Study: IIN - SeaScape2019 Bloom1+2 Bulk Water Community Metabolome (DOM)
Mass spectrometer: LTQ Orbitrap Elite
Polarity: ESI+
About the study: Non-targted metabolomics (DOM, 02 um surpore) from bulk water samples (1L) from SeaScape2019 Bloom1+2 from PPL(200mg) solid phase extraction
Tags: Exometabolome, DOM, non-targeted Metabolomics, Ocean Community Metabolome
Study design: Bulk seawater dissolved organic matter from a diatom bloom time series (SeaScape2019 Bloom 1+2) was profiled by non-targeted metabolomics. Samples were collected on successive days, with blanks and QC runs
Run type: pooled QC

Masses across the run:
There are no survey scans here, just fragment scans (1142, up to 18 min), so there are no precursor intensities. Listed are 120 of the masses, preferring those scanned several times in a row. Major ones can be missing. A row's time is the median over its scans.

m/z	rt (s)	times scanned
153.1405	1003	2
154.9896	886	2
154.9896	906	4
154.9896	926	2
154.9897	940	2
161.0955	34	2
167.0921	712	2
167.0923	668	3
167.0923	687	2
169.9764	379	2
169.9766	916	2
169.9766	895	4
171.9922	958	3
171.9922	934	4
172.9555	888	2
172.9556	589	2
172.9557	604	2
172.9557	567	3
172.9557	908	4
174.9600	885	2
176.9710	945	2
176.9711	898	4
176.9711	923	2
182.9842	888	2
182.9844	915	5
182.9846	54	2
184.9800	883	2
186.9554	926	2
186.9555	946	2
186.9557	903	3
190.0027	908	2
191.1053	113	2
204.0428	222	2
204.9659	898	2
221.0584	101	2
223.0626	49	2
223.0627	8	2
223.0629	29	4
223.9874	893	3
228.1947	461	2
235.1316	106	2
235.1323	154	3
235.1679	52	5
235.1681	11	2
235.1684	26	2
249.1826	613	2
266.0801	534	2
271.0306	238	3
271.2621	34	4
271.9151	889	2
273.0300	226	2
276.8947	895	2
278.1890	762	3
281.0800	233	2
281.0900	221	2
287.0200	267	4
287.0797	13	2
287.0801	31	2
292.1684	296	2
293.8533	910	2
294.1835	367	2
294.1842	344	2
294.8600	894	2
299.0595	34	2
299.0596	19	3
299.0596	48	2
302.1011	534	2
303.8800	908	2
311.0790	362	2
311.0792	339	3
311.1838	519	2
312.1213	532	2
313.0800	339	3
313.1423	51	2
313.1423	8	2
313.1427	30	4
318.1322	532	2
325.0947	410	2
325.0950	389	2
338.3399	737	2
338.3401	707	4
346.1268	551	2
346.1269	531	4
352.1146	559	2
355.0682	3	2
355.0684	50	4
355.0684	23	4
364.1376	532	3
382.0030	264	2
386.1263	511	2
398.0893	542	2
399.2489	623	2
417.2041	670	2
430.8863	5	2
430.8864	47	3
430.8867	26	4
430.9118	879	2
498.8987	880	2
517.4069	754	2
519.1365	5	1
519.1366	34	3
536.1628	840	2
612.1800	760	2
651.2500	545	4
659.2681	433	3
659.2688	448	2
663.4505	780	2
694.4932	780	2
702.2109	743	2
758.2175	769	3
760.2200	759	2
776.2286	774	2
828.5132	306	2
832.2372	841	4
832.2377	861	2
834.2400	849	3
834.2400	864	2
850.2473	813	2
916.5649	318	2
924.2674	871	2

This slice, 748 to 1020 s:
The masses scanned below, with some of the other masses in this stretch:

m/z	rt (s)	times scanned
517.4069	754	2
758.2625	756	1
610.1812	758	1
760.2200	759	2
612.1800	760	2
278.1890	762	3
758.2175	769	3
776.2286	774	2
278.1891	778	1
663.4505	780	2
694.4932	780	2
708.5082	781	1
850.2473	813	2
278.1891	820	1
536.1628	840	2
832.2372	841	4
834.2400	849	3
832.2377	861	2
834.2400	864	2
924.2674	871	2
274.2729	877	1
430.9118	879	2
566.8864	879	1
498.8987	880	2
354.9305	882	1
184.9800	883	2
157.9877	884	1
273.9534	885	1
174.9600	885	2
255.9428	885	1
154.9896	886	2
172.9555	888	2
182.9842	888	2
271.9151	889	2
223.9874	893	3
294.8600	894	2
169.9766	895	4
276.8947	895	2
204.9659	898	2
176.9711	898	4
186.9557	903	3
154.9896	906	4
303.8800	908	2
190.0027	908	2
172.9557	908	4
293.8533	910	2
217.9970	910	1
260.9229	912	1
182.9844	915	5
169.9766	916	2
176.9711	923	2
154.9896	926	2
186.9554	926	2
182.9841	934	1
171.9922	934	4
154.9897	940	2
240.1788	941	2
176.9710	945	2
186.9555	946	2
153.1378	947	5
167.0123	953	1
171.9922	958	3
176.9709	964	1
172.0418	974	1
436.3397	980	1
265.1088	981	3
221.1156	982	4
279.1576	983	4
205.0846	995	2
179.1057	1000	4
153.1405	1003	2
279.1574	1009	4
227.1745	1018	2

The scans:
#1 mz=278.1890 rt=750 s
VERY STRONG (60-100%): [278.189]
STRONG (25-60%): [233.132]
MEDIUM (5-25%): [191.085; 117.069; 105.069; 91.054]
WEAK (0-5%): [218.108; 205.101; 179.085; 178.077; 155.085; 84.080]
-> Ion formula C20H24N+; adduct and structure open. Confidence 1.00. Class: Dibenzocycloheptenes.
Assigned peaks:
  84.080 C5H10N+
  91.054 C7H7+
  105.069 C8H9+
  117.069 C9H9+
  155.085 C12H11+
  179.085 C14H11+
  191.085 C15H11+
  205.101 C16H13+
  233.132 C18H17+
  278.189 C20H24N+ (precursor)

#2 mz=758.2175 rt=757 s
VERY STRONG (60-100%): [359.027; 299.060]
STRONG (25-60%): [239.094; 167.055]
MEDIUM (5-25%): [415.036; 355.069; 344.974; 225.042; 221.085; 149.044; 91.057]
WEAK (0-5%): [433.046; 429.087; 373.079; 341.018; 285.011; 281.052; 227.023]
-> Likely siloxane background ion. Confidence 0.95.

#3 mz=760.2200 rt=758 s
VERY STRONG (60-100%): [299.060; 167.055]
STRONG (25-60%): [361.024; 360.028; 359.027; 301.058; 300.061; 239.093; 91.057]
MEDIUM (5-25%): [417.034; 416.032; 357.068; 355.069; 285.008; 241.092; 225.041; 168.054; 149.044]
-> Likely siloxane background ion. Confidence 0.95.

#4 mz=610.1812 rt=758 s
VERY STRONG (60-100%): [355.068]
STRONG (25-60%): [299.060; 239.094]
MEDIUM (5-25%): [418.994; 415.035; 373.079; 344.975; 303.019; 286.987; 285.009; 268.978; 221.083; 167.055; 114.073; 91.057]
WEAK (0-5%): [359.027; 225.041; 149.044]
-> Likely siloxane background ion. Confidence 0.95.

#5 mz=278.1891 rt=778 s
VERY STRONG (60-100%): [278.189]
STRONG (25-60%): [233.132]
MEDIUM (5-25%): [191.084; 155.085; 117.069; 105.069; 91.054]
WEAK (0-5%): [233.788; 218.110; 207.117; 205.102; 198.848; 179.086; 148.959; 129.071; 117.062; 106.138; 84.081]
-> Ion formula C20H24N+; adduct and structure open. Confidence 1.00. Class: Dibenzocycloheptenes.
Assigned peaks:
  84.081 C5H10N+
  91.054 C7H7+
  105.069 C8H9+
  117.069 C9H9+
  155.085 C12H11+
  191.084 C15H11+
  233.132 C18H17+
  278.189 C20H24N+ (precursor)

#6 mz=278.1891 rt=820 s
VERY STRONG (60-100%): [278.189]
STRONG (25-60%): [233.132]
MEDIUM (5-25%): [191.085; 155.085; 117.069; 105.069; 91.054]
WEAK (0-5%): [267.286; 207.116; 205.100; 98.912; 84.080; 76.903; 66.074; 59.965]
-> C20H23N, seen as [M+H]+. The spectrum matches Amitriptyline, CN(C)CCC=C1c2ccccc2CCc2ccccc21 (MSI level 2). (Benzenoids > Dibenzocycloheptenes).
Assigned peaks:
  84.080 C5H10N+
  91.054 C7H7+ benzyl/tropylium
  105.069 C8H9+
  117.069 C9H9+
  155.085 C12H11+
  191.085 C15H11+
  205.100 C16H13+ from *C=C1c2ccccc2CCc2ccccc21
  233.132 C18H17+
  278.189 C20H24N+ (precursor)

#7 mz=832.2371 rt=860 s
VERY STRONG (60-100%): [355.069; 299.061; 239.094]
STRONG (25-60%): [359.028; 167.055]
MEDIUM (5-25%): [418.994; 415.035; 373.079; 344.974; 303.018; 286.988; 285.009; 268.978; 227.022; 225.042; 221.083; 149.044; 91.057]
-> Likely siloxane background ion. Confidence 0.95.

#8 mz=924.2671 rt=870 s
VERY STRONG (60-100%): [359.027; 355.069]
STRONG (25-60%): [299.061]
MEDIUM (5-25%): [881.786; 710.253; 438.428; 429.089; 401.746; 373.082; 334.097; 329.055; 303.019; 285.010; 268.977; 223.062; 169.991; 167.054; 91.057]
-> Likely siloxane background ion. Confidence 0.95.

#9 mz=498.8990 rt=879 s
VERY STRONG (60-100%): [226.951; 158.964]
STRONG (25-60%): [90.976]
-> Likely salt cluster ion. Confidence 0.96.

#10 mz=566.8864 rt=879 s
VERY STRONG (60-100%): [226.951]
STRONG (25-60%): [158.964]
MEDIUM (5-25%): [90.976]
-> Likely salt cluster ion. Confidence 0.80.

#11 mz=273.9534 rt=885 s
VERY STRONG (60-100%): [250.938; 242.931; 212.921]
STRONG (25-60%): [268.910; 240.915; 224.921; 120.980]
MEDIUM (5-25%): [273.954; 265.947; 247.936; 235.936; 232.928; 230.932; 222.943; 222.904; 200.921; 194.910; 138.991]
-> Likely inorganic or metal-containing ion. Confidence 0.80.

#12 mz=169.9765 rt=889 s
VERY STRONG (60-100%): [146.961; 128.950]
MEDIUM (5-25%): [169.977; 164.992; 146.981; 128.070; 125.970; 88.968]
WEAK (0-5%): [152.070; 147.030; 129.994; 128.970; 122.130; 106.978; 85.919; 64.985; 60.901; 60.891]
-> Likely inorganic or metal-containing ion. Confidence 0.80.

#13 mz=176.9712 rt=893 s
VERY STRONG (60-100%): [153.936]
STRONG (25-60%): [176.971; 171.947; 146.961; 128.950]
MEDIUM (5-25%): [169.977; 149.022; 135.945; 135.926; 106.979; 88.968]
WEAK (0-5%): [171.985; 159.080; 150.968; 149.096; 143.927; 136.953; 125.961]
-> Likely inorganic or metal-containing ion. Confidence 0.80.

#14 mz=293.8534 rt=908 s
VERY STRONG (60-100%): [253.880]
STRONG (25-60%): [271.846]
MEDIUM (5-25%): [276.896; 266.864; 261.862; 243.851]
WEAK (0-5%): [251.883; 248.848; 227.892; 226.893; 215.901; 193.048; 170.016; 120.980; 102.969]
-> Likely inorganic or metal-containing ion. Confidence 0.80.

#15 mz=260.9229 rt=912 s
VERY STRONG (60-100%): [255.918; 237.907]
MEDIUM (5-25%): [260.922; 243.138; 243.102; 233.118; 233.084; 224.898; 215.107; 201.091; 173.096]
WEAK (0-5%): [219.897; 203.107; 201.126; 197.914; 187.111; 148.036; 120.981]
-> Likely inorganic or metal-containing ion. Confidence 0.80.

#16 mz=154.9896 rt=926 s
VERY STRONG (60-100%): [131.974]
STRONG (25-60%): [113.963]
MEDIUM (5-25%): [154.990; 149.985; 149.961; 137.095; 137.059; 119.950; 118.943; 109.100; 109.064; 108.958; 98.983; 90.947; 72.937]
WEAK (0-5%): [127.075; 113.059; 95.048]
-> Likely inorganic or metal-containing ion. Confidence 0.80.

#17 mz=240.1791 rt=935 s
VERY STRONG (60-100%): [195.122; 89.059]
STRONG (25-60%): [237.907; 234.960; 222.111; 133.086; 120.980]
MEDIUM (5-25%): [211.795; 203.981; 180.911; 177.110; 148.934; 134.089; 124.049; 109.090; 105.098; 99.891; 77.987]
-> Tentative composition C10H26NO5+. This spectrum alone may not be enough to confirm it.

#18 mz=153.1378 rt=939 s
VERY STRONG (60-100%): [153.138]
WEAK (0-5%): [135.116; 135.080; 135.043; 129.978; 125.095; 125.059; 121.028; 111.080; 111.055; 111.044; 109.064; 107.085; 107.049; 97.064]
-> Fragments with one fitting formula: 107.085 C8H11+.

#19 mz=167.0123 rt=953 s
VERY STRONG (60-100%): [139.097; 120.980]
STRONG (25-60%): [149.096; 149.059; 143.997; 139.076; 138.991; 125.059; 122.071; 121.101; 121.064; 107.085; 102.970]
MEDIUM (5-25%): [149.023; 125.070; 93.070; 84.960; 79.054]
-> No annotation.

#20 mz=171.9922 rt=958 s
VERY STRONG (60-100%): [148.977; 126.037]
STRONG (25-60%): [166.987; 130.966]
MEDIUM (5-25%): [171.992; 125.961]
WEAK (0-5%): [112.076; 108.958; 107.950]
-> Likely inorganic or metal-containing ion. Confidence 0.80.

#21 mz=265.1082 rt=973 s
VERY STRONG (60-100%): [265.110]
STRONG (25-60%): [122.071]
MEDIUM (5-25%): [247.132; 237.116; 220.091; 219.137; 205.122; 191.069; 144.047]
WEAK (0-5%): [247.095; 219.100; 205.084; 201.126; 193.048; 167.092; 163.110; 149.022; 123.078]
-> Tentative composition C12H17N4OS+. Confidence 0.79.
Assigned peaks:
  122.071 C6H8N3+
  123.078 C6H9N3+•
  144.047 C6H10NOS+
  167.092 C7H11N4O+
  219.137 C12H17N3O+•
  237.116 C11H17N4S+
  265.110 C12H17N4OS+ (precursor)

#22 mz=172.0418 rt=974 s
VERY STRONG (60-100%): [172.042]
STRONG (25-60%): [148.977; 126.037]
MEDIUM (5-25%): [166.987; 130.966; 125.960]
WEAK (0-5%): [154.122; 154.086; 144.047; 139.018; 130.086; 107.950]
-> Likely formula C7H9NO2S ([M+H]+, ion C7H10NO2S+).

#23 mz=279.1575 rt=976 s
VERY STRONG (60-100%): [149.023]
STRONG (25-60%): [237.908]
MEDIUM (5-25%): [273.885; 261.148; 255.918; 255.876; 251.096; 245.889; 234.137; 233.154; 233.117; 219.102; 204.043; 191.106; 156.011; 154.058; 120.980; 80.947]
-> Ion formula C16H23O4+; adduct and structure open.

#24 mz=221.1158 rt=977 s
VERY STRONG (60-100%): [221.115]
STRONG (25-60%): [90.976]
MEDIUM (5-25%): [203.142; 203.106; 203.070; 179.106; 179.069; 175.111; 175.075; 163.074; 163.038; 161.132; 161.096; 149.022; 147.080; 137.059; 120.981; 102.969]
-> Ion formula C13H17O3+; adduct and structure open. Confidence 1.00.
Assigned peaks:
  137.059 C8H9O2+
  147.080 C10H11O+
  149.022 C8H5O3+
  161.096 C11H13O+
  163.038 C9H7O3+
  163.074 C10H11O2+
  175.075 C11H11O2+
  175.111 C12H15O+
  179.069 C10H11O3+
  179.106 C11H15O2+
  203.106 C13H15O2+
  221.115 C13H17O3+ (precursor)

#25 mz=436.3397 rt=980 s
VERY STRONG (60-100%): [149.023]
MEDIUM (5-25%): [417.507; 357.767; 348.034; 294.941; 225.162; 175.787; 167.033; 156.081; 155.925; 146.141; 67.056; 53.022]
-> Ion formula C26H46NO4+; adduct and structure open. Confidence 0.93. Class: Benzene and substituted derivatives.
Possible structures for C26H42O4 [M+NH4]+ (probability):
  Dinonyl phthalate, CCCCCCCCCOC(=O)c1ccccc1C(=O)OCCCCCCCCC (13%)
  Octyl decyl phthalate, CCCCCCCCCCOC(=O)c1ccccc1C(=O)OCCCCCCCC (6%)
  2-octadecoxycarbonylbenzoic acid, CCCCCCCCCCCCCCCCCCOC(=O)c1ccccc1C(=O)O (4%)
  bis(2-ethylheptyl) benzene-1,2-dicarboxylate, CCCCCC(CC)COC(=O)c1ccccc1C(=O)OCC(CC)CCCCC (4%)
  none of these (73%)
Assigned peaks:
  149.023 C8H5O3+
  156.081 C11H10N+
  167.033 C8H7O4+

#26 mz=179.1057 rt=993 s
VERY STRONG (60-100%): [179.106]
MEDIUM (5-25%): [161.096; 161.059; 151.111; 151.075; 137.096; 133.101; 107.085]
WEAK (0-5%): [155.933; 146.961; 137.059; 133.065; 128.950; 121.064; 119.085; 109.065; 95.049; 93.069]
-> Likely formula C11H14O2 ([M+H]+, ion C11H15O2+). Confidence 0.74.
Possible structures (probability):
  Loliolide, CC1(C)CC(O)CC2(C)OC(=O)C=C12 as [M+H-H2O]+ (19%)
  4a,7-dimethyl-6,8a-dihydro-5H-chromen-2-one, CC1=CC2OC(=O)C=CC2(C)CC1 as [M+H]+ (4%)
  none of these (77%)
Assigned peaks:
  93.069 C7H9+
  95.049 C6H7O+
  107.085 C8H11+
  109.065 C7H9O+
  119.085 C9H11+
  121.064 C8H9O+
  133.065 C9H9O+
  133.101 C10H13+
  137.059 C8H9O2+
  137.096 C9H13O+
  151.075 C9H11O2+
  151.111 C10H15O+
  161.096 C11H13O+
  179.106 C11H15O2+ (precursor)

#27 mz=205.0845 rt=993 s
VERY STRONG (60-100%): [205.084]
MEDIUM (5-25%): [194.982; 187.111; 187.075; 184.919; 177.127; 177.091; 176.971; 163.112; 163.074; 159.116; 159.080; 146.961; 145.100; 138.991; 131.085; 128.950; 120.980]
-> Ion formula C12H13O3+; adduct and structure open. A better scan would help confirm this.

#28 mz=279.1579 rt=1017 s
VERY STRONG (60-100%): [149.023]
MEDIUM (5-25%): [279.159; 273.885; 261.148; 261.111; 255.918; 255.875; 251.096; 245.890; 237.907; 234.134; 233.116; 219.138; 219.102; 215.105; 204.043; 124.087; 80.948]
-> Ion formula C16H23O4+; adduct and structure open.

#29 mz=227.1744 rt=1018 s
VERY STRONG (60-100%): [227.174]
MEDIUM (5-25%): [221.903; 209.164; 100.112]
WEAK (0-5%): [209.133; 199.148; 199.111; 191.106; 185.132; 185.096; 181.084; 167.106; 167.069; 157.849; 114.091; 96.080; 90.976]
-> Likely formula C12H22N2O2 ([M+H]+, ion C12H23N2O2+). Confidence 0.90.
Possible structures for C12H22N2O2 [M+H]+ (probability):
  1,8-diazacyclotetradeca-7,14-diene-7,14-diol, OC1=NCCCCCC(O)=NCCCCC1 (24%)
  1,8-diazacyclotetradecane-2,7-dione, O=C1CCCCC(=O)NCCCCCCN1 (11%)
  6-(3,4,5,6-tetrahydro-2H-azepin-7-ylamino)hexanoic acid, O=C(O)CCCCCNC1=NCCCCC1 (6%)
  none of these (59%)
Assigned peaks:
  96.080 C6H10N+
  100.112 C6H14N+
  114.091 C6H12NO+
  167.106 C10H15O2+
  209.164 C12H21N2O+
  227.174 C12H23N2O2+ (precursor)

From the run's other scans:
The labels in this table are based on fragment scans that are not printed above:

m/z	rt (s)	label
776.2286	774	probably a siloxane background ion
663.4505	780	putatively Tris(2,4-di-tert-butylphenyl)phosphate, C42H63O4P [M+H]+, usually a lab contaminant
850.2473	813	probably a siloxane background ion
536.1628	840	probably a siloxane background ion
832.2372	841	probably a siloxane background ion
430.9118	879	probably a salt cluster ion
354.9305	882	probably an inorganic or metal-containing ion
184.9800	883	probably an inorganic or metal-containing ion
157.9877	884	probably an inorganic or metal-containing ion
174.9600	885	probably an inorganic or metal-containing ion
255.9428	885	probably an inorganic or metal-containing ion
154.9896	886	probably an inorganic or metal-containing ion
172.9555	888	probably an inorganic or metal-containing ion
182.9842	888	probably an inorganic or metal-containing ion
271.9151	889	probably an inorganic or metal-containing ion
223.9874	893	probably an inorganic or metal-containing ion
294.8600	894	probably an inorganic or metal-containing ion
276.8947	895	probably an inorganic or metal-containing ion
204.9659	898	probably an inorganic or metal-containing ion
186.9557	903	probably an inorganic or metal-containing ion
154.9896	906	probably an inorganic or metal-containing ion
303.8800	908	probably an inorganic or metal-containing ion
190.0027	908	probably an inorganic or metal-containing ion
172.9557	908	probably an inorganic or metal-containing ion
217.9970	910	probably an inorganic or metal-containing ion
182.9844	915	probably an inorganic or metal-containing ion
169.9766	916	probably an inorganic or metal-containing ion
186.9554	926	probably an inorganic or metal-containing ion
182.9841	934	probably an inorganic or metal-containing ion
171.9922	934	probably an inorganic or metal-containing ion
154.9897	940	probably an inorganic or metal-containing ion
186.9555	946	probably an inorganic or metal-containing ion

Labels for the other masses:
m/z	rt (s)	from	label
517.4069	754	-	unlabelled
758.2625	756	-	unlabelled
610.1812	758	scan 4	probably a siloxane background ion
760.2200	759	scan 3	probably a siloxane background ion
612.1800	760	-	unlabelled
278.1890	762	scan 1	C20H24N+
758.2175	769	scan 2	probably a siloxane background ion
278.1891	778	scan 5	C20H24N+
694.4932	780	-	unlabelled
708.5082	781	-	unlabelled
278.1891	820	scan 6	putatively Amitriptyline, C20H23N [M+H]+
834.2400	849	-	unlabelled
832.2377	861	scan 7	probably a siloxane background ion
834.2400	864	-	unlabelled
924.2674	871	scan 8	probably a siloxane background ion
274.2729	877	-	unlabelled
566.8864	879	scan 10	probably a salt cluster ion
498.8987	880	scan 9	probably a salt cluster ion
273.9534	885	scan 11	probably an inorganic or metal-containing ion
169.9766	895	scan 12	probably an inorganic or metal-containing ion
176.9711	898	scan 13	probably an inorganic or metal-containing ion
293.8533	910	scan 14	probably an inorganic or metal-containing ion
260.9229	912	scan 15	probably an inorganic or metal-containing ion
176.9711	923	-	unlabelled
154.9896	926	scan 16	probably an inorganic or metal-containing ion
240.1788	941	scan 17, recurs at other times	tentatively C10H26NO5+ (perhaps background, or a peak's tail)
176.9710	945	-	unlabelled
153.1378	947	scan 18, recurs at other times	unlabelled (perhaps background, or a peak's tail)
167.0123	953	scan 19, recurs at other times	unlabelled (perhaps background, or a peak's tail)
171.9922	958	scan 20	probably an inorganic or metal-containing ion
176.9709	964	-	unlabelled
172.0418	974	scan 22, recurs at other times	probably C7H9NO2S [M+H]+ (perhaps background, or a peak's tail)
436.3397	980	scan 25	C26H46NO4+
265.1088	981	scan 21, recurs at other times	tentatively C12H17N4OS+ (perhaps background, or a peak's tail)
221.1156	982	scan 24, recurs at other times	C13H17O3+ (perhaps background, or a peak's tail)
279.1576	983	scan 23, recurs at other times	probably C16H23O4+ (perhaps background, or a peak's tail)
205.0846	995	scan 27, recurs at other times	probably C12H13O3+ (perhaps background, or a peak's tail)
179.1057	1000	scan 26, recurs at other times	probably C11H14O2 [M+H]+ (perhaps background, or a peak's tail)
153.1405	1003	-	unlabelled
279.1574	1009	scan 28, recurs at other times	probably C16H23O4+ (perhaps background, or a peak's tail)
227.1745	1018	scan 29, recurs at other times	probably C12H22N2O2 [M+H]+ (perhaps background, or a peak's tail)